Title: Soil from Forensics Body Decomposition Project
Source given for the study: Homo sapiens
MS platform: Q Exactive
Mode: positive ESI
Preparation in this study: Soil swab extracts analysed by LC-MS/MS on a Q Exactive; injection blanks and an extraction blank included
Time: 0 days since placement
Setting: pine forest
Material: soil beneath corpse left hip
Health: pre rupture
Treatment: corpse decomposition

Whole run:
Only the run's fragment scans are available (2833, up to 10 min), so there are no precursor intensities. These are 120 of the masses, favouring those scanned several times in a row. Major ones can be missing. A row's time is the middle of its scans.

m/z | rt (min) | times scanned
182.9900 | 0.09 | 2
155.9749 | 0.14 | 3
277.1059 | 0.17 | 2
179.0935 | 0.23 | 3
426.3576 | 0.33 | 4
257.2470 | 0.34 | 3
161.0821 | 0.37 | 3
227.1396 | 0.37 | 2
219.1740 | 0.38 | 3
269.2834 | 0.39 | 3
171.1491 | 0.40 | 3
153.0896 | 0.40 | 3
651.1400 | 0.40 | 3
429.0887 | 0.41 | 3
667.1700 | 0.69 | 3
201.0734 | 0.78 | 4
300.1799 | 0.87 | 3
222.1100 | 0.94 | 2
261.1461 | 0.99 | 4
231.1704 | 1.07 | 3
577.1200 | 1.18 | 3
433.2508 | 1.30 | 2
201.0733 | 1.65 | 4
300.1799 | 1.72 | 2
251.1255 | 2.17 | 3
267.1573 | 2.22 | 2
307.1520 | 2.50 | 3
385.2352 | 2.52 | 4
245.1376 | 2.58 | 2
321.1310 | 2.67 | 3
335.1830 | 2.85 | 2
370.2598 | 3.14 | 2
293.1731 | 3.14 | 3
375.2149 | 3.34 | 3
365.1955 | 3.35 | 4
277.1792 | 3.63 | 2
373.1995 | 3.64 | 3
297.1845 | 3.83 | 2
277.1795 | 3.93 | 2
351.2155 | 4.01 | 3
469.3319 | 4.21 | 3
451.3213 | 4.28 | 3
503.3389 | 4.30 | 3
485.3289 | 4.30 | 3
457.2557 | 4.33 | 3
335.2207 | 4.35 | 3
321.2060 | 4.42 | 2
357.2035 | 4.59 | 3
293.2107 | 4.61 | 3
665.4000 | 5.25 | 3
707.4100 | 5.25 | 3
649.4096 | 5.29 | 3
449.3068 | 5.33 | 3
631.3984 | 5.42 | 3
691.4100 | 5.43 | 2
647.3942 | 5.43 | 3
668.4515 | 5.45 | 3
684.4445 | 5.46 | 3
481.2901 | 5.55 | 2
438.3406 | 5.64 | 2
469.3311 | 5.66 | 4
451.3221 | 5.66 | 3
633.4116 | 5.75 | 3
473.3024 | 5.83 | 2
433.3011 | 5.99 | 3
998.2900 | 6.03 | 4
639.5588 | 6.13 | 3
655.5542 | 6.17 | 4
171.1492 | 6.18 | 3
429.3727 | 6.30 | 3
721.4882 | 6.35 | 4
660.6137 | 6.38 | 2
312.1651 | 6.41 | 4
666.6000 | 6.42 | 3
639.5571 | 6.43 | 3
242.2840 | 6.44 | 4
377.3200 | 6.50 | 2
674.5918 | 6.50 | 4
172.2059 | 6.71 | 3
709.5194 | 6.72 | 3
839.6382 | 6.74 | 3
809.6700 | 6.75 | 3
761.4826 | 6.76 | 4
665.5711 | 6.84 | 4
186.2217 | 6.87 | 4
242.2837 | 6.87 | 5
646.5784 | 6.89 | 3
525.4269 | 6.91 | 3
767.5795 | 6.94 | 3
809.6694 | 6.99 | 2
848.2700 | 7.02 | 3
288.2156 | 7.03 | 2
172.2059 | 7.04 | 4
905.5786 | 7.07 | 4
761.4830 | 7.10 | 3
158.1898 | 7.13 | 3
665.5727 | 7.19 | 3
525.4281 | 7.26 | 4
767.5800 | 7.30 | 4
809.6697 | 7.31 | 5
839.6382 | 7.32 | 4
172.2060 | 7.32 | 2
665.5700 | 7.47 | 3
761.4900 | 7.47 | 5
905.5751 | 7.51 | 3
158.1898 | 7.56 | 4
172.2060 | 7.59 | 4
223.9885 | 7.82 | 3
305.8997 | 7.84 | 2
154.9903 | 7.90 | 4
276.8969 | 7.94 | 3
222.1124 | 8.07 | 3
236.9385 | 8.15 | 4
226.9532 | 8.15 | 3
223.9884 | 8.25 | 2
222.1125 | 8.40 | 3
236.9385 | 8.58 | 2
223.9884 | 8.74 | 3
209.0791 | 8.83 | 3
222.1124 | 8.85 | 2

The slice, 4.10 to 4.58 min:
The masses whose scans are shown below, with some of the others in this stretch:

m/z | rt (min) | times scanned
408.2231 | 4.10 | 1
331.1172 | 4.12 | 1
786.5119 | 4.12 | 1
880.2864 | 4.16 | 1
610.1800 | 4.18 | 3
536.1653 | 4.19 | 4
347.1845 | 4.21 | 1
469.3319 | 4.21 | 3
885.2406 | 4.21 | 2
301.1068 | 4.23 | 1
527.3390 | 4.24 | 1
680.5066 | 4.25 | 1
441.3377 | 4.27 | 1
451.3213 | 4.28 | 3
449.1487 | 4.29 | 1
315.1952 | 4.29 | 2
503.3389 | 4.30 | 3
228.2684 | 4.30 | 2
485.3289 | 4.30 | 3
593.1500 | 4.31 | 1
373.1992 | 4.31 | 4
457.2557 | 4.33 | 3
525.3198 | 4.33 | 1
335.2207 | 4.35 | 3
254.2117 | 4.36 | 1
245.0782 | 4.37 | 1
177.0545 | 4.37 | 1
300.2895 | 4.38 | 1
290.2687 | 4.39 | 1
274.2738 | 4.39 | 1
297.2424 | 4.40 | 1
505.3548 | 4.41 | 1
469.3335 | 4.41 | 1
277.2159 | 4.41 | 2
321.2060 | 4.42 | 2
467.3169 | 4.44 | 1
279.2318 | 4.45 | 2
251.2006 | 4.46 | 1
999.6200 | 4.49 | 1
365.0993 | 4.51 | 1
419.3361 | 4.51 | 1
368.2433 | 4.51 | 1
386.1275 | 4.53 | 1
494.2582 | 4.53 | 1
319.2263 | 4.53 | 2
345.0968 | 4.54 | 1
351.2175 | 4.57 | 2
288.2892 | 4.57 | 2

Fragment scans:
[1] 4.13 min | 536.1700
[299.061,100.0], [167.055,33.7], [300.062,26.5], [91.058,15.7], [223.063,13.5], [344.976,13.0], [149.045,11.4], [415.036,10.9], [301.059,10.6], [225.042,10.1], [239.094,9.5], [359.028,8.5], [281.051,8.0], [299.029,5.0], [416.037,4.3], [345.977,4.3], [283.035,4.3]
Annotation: Likely siloxane background ion. Estimated probability 0.95.

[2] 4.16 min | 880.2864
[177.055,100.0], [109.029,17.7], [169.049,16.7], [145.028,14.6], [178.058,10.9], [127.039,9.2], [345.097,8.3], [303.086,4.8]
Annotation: Tentatively COc1cc(C=CC(=O)OCC2OC(COC(C)=O)(OC3OC(COC(C)=O)C(O)C(OC(C)=O)C3OC(C)=O)C(OC(=O)C=Cc3ccc(O)c(OC)c3)C2O)ccc1O or a related isomer (C40H46O21, [M+NH4]+). Estimated probability 0.53.
Assigned peaks:
- 109.029 C6H5O2+
- 127.039 C6H7O3+
- 145.028 C9H5O2+
- 169.049 C8H9O4+
- 177.055 C10H9O3+
- 303.086 C16H15O6+
- 345.097 C18H17O7+

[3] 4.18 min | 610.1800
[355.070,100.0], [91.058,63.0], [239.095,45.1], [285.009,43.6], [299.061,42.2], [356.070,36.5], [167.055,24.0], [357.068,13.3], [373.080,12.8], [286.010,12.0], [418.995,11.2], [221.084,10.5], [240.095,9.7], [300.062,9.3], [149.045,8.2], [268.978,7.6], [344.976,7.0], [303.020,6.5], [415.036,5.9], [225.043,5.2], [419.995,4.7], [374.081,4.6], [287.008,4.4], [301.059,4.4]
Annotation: Likely siloxane background ion. Estimated probability 0.95.

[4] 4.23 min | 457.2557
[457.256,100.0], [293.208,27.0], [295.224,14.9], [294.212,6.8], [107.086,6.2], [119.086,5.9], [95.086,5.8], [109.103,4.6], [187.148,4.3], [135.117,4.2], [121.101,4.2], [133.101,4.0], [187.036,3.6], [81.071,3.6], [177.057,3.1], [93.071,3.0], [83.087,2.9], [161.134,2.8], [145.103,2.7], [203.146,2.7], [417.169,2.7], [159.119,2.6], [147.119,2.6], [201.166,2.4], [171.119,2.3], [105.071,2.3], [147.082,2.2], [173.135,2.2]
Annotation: Likely formula C25H38O6 ([M+Na]+, ion C25H38NaO6+). Estimated probability 0.75.
Assigned peaks:
- 95.086 C7H11+
- 107.086 C8H11+
- 119.086 C9H11+
- 135.117 C10H15+
- 187.036 C9H8NaO3+
- 187.148 C14H19+
- 293.208 C16H30NaO3+
- 295.224 C16H32NaO3+
- 457.256 C25H38NaO6+ precursor

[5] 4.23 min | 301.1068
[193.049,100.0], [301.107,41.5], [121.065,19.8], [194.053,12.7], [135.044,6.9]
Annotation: Likely formula C17H16O5 ([M+H]+, ion C17H17O5+). Estimated probability 0.86.
Assigned peaks:
- 121.065 C8H9O+
- 135.044 C8H7O2+
- 193.049 C10H9O4+
- 301.107 C17H17O5+ precursor
Candidates for C17H16O5 [M+H]+, with the chance of each:
- 4,6-dimethoxy-3-(4-methoxyphenyl)-3H-2-benzofuran-1-one, COc1ccc(C2OC(=O)c3cc(OC)cc(OC)c32)cc1: 0.18
- 5,7-dimethoxy-3-(4-methoxyphenyl)-3H-2-benzofuran-1-one, COc1ccc(C2OC(=O)c3c(OC)cc(OC)cc32)cc1: 0.06
- something else: 0.76

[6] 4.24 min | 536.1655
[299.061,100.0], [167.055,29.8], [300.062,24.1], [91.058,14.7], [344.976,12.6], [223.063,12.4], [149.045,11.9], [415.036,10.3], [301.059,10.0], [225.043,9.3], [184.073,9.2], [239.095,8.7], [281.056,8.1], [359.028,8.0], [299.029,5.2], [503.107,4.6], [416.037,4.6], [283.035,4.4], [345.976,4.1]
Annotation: Likely siloxane background ion. Estimated probability 0.95.

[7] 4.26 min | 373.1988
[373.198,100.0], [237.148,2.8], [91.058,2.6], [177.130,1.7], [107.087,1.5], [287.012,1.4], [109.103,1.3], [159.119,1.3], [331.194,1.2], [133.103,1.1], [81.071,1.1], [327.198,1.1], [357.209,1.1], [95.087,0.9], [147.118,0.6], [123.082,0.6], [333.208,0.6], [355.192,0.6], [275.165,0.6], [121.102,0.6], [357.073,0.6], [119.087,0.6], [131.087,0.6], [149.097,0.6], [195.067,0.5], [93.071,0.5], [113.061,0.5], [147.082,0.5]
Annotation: Best ion formula, uncertain: C20H30NaO5+.

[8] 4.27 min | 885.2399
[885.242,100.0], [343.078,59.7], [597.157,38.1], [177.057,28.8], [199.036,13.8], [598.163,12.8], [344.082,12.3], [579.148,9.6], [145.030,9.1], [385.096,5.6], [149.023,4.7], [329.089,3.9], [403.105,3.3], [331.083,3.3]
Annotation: Comes out with scan 2, and together they fit one molecule, C40H46O21, as [M+NH4]+ there and [M+Na]+ here. Without that clue: [M+Na]+ of C40H46O21: COc1cc(C=CC(=O)OCC2OC(COC(C)=O)(OC3OC(COC(C)=O)C(OC(C)=O)C(O)C3OC(C)=O)C(OC(=O)C=Cc3ccc(O)c(OC)c3)C2O)ccc1O, or an isomer much like it. Estimated probability 0.95. Likely class: Carboxylic acids and derivatives.
Assigned peaks:
- 149.023 C8H5O3+
- 199.036 C10H8NaO3+
- 331.083 C17H15O7+
- 343.078 C16H16NaO7+
- 403.105 C11H24NaO14+
- 597.157 C28H30NaO13+
- 885.242 C40H46NaO21+ precursor
Candidates for C40H46O21 [M+Na]+, with the chance of each:
- COc1cc(C=CC(=O)OCC2OC(COC(C)=O)(OC3OC(COC(C)=O)C(OC(C)=O)C(O)C3OC(C)=O)C(OC(=O)C=Cc3ccc(O)c(OC)c3)C2O)ccc1O: 0.17
- COc1cc(C=CC(=O)OCC2OC(COC(C)=O)(OC3OC(COC(C)=O)C(O)C(OC(C)=O)C3OC(C)=O)C(OC(=O)C=Cc3ccc(O)c(OC)c3)C2O)ccc1O: 0.10
- COc1cc(C=CC(=O)OCC2OC(COC(C)=O)(OC3OC(COC(C)=O)C(OC(C)=O)C(OC(C)=O)C3O)C(OC(=O)C=Cc3ccc(O)c(OC)c3)C2O)ccc1O: 0.06
- COc1cc(C=CC(=O)OCC2OC(CO)(OC3OC(COC(C)=O)C(OC(C)=O)C(O)C3OC(C)=O)C(OC(=O)C=Cc3ccc(OC(C)=O)c(OC)c3)C2O)ccc1O (in silico): 0.04
- something else: 0.63

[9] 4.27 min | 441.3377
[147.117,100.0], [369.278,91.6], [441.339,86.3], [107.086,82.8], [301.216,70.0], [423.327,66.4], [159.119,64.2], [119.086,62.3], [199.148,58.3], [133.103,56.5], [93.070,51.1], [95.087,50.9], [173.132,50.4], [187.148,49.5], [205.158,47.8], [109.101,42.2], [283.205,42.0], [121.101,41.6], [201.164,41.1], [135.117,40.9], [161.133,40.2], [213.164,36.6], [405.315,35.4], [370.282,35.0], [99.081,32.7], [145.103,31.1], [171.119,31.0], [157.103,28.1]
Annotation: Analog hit: 9-acetyl-17-hydroxy-10,14-dimethyl-20-oxahexacyclo[11.9.0.0<2,10>.0<4,9>.0<14, 19>.0<19,21>]docosane | CC(=O)C12CCCCC1CC1C3CC4OC45CC(O)CCC5(C)C3CCC12C | [M+H]+ | delta +54.0470 | +C4H6. (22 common, 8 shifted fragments) Likely C29H44O3, observed as [M+H]+. The scaffold is a hypothesis.
Assigned peaks:
- 93.070 C7H9+
- 107.086 C8H11+
- 109.101 C8H13+
- 119.086 C9H11+
- 135.117 C10H15+
- 147.117 C11H15+
- 161.133 C12H17+
- 173.132 C13H17+
- 187.148 C14H19+
- 199.148 C15H19+
- 201.164 C15H21+
- 205.158 C14H21O+
- 213.164 C16H21+
- 369.278 C25H37O2+ (loss of C4H8O)
- 405.315 C29H41O+ (loss of 2 H2O)
- 423.327 C29H43O2+ (loss of H2O)
- 441.339 C29H45O3+ precursor

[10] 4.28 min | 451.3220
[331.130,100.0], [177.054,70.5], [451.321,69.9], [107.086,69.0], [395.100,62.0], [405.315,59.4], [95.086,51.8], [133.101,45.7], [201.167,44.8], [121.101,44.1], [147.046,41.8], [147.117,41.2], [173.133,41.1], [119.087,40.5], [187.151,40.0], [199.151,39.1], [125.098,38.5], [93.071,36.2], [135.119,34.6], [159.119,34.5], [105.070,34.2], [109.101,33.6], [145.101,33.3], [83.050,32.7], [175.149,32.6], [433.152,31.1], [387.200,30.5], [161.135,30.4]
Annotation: Best ion formula, uncertain: C30H43O3+.

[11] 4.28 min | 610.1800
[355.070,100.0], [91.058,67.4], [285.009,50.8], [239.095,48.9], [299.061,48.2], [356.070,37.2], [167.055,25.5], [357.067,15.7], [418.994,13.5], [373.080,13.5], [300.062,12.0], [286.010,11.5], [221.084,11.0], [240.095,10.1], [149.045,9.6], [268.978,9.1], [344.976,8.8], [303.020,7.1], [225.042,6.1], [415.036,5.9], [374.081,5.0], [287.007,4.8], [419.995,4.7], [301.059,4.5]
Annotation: Likely siloxane background ion. Estimated probability 0.95.

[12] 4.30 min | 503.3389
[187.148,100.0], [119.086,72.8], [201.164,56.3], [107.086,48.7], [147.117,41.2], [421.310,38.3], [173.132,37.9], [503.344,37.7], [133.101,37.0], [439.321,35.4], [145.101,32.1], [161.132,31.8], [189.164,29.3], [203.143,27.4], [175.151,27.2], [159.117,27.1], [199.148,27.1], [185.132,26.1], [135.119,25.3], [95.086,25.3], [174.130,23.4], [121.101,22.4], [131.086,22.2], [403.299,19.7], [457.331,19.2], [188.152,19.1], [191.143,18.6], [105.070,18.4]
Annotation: Likely formula C30H46O6 ([M+H]+, ion C30H47O6+). Estimated probability 0.92.
Assigned peaks:
- 95.086 C7H11+
- 105.070 C8H9+
- 107.086 C8H11+
- 119.086 C9H11+
- 131.086 C10H11+
- 145.101 C11H13+
- 147.117 C11H15+
- 159.117 C12H15+
- 161.132 C12H17+
- 173.132 C13H17+
- 185.132 C14H17+
- 187.148 C14H19+
- 189.164 C14H21+
- 191.143 C13H19O+
- 199.148 C15H19+
- 201.164 C15H21+
- 203.143 C14H19O+
- 403.299 C29H39O+
- 421.310 C29H41O2+
- 439.321 C29H43O3+ (loss of CH2O2 + H2O)
- 457.331 C29H45O4+ (loss of CH2O2)

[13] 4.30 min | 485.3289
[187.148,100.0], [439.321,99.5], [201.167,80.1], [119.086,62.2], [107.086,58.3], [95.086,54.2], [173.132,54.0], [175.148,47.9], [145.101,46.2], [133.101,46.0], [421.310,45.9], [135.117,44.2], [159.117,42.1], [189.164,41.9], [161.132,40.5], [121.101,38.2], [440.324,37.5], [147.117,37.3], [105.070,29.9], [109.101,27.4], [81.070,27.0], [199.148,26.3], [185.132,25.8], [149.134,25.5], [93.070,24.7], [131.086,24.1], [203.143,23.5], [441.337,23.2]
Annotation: Comes out with scan 12, and the two masses fit one molecule, C30H46O6, as [M+H]+ there and [M+H-H2O]+ here. The ion is then C30H45O5+.
Assigned peaks:
- 81.070 C6H9+
- 93.070 C7H9+
- 95.086 C7H11+
- 105.070 C8H9+
- 107.086 C8H11+
- 109.101 C8H13+
- 119.086 C9H11+
- 131.086 C10H11+
- 135.117 C10H15+
- 145.101 C11H13+
- 147.117 C11H15+
- 159.117 C12H15+
- 161.132 C12H17+
- 173.132 C13H17+
- 175.148 C13H19+
- 185.132 C14H17+
- 187.148 C14H19+
- 189.164 C14H21+
- 199.148 C15H19+
- 203.143 C14H19O+
- 421.310 C29H41O2+ (loss of CH2O2 + H2O)
- 439.321 C29H43O3+ (loss of CH2O2)
- 441.337 C29H45O3+ (loss of CO2)

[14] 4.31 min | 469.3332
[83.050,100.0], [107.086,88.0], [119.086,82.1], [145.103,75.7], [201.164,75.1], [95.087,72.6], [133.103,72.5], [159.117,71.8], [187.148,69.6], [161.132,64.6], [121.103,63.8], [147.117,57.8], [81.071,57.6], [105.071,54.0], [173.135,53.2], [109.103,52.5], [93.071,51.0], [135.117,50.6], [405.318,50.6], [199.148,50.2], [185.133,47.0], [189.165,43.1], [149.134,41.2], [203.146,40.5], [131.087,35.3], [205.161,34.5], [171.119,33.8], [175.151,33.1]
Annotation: Composition C30H45O4+; not identified further.

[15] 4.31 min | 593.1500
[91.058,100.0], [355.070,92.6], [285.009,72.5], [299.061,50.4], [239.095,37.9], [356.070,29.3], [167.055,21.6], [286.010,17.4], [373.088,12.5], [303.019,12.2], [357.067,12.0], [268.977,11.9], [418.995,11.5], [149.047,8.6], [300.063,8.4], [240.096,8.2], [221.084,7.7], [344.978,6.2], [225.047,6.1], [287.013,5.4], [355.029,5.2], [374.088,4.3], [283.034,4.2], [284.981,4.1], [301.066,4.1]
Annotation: Likely siloxane background ion. Estimated probability 0.95.

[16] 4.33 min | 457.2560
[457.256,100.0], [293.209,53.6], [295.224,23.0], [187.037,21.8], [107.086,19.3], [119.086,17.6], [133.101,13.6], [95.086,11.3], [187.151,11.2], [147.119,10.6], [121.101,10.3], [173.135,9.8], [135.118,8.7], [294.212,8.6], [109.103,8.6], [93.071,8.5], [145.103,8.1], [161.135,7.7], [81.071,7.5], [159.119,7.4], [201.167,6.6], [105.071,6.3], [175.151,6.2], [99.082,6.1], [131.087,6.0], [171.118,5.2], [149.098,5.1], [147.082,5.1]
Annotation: Likely formula C25H38O6 ([M+Na]+, ion C25H38NaO6+). Estimated probability 0.75.
Assigned peaks:
- 95.086 C7H11+
- 107.086 C8H11+
- 119.086 C9H11+
- 187.037 C9H8NaO3+
- 293.209 C16H30NaO3+
- 295.224 C16H32NaO3+
- 457.256 C25H38NaO6+ precursor

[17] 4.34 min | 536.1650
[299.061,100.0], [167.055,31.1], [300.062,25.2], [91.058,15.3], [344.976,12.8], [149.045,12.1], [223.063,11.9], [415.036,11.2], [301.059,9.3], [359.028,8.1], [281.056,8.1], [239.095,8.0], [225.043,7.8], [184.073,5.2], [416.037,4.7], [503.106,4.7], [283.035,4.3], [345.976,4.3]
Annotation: Likely siloxane background ion. Estimated probability 0.95.

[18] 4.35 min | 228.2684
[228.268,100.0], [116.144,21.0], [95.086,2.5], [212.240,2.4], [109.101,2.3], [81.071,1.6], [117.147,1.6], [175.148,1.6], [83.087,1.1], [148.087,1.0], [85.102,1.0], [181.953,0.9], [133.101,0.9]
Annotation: Composition C15H34N+; not identified further. A better scan would help confirm this. Estimated probability 0.98.
Assigned peaks:
- 85.102 C6H13+
- 116.144 C7H18N+
- 228.268 C15H34N+ precursor

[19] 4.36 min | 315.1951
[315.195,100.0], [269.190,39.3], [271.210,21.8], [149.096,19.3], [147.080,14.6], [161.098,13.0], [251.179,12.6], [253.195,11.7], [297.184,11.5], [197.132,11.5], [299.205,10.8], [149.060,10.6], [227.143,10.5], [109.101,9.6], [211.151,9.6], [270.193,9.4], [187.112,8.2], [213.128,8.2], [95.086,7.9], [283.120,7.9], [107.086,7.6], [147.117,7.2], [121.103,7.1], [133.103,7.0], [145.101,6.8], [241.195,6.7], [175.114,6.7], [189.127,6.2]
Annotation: Composition C20H27O3+; not identified further. Estimated probability 0.99.
Assigned peaks:
- 95.086 C7H11+
- 107.086 C8H11+
- 109.101 C8H13+
- 145.101 C11H13+
- 147.080 C10H11O+
- 147.117 C11H15+
- 149.060 C9H9O2+
- 149.096 C10H13O+
- 187.112 C13H15O+
- 189.127 C13H17O+
- 197.132 C15H17+
- 213.128 C15H17O+
- 227.143 C16H19O+ (loss of C4H8O2)
- 241.195 C18H25+ (loss of C2H2O3)
- 251.179 C19H23+ (loss of CH2O2 + H2O)
- 253.195 C19H25+ (loss of CH2O3)
- 269.190 C19H25O+ (loss of CH2O2)
- 297.184 C20H25O2+ (loss of H2O)
- 315.195 C20H27O3+ precursor
Candidates for C20H26O3 [M+H]+, with the chance of each:
- CC(C)c1ccc2c(c1)C(=O)CC1C(C)(C(=O)O)CCCC21C: 0.06
- 12-Oxograndiflorenic acid, C=C1CC23CCC4C(C)(C(=O)O)CCCC4(C)C2=CC(=O)C1C3: 0.04
- something else: 0.90

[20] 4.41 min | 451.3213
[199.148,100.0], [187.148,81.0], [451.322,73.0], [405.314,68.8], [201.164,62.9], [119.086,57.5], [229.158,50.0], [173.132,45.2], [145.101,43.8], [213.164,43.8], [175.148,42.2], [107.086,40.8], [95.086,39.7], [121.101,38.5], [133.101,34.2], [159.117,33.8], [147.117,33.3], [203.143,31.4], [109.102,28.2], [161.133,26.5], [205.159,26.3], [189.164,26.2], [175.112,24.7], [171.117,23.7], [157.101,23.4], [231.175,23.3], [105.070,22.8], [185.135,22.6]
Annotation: Composition C30H43O3+; not identified further. Estimated probability 1.00.
Assigned peaks:
- 95.086 C7H11+
- 105.070 C8H9+
- 107.086 C8H11+
- 109.102 C8H13+
- 119.086 C9H11+
- 145.101 C11H13+
- 147.117 C11H15+
- 157.101 C12H13+
- 159.117 C12H15+
- 161.133 C12H17+
- 171.117 C13H15+
- 173.132 C13H17+
- 175.112 C12H15O+
- 175.148 C13H19+
- 187.148 C14H19+
- 189.164 C14H21+
- 199.148 C15H19+
- 201.164 C15H21+
- 203.143 C14H19O+
- 205.159 C14H21O+
- 213.164 C16H21+
- 229.158 C16H21O+
- 231.175 C16H23O+
- 405.314 C29H41O+ (loss of CH2O2)
- 451.322 C30H43O3+ precursor

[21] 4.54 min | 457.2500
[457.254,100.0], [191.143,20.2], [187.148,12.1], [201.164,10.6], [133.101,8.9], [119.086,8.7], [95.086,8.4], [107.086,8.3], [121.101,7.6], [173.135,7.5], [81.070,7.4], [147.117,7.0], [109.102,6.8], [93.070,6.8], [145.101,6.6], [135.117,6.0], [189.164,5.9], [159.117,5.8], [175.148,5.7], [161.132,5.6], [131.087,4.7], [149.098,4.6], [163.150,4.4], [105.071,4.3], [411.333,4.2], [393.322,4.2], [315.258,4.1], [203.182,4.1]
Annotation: Small ions: 161.132 C12H17+, 159.117 C12H15+, 147.117 C11H15+, 145.101 C11H13+, 135.117 C10H15+, 119.086 C9H11+, 109.102 C8H13+, 107.086 C8H11+, 95.086 C7H11+, 93.070 C7H9+, 81.070 C6H9+. Tentative formulas, best first: C17H37N4O10+ 0.24. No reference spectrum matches.

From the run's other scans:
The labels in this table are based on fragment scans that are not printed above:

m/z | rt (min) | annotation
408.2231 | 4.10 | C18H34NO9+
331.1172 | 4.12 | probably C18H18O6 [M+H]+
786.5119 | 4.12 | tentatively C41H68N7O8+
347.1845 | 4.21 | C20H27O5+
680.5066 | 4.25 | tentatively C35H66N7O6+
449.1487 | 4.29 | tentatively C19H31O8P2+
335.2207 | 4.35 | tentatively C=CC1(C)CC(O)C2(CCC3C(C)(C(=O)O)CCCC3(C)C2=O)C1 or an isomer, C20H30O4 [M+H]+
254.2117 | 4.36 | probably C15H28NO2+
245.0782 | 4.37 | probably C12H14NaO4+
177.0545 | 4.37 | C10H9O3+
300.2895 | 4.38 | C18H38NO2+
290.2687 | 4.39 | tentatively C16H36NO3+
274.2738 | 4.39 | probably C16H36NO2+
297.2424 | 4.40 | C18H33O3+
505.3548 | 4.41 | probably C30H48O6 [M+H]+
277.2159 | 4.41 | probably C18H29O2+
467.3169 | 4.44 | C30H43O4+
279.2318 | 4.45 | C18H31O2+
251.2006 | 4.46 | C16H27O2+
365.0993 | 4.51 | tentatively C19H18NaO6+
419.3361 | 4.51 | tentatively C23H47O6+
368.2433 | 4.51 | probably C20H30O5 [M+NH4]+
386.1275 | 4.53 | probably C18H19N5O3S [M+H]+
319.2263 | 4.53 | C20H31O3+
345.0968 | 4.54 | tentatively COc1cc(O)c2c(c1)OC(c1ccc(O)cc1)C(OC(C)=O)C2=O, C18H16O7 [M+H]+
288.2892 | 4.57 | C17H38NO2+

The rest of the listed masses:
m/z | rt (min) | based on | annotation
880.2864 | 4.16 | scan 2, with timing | tentatively COc1cc(C=CC(=O)OCC2OC(COC(C)=O)(OC3OC(COC(C)=O)C(O)C(OC(C)=O)C3OC(C)=O)C(OC(=O)C=Cc3ccc(O)c(OC)c3)C2O)ccc1O or an isomer, C40H46O21 [M+NH4]+, though it may just be [M+NH4]+ of the molecule that gives 885.2406 (C40H46O21)
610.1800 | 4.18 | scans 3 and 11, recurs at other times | probably a siloxane background ion (perhaps background, or a peak's tail)
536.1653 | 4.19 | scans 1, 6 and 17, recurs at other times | probably a siloxane background ion (perhaps background, or a peak's tail)
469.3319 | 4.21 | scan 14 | probably C30H45O4+
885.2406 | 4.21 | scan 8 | COc1cc(C=CC(=O)OCC2OC(COC(C)=O)(OC3OC(COC(C)=O)C(OC(C)=O)C(O)C3OC(C)=O)C(OC(=O)C=Cc3ccc(O)c(OC)c3)C2O)ccc1O or an isomer, C40H46O21 [M+Na]+
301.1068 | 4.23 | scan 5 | probably C17H16O5 [M+H]+
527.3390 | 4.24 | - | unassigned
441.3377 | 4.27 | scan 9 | probably C29H44O3 [M+H]+
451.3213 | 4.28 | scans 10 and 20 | tentatively C30H43O3+
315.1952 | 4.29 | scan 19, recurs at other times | C20H27O3+ (perhaps background, or a peak's tail)
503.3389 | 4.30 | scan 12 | probably C30H46O6 [M+H]+
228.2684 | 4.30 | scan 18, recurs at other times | probably C15H34N+ (perhaps background, or a peak's tail)
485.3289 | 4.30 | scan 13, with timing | probably [M+H-H2O]+ of the molecule that gives 503.3389 (C30H46O6)
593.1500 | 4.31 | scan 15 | probably a siloxane background ion
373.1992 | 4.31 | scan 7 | tentatively C20H30NaO5+
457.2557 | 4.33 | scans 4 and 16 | probably C25H38O6 [M+Na]+
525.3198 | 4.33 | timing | probably [M+Na]+ of the molecule that gives 503.3389 (C30H46O6)
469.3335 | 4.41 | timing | probably [M+H-2H2O]+ of the molecule that gives 505.3548 (C30H48O6)
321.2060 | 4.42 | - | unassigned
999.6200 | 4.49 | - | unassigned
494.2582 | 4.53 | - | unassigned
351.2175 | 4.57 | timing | probably [M+H]+ of the molecule that gives 368.2433 (C20H30O5)

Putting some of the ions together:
- At 4.30 min, 3 masses probably come from one molecule, C30H46O6: 503.3389 [M+H]+, 525.3198 [M+Na]+ and 485.3289 [M+H-H2O]+.
- At 4.41 min, 2 masses probably come from one molecule, C30H48O6: 505.3548 [M+H]+ and 469.3335 [M+H-2H2O]+.
- At 4.51 min, 2 masses probably come from one molecule, C20H30O5: 368.2433 [M+NH4]+ and 351.2175 [M+H]+.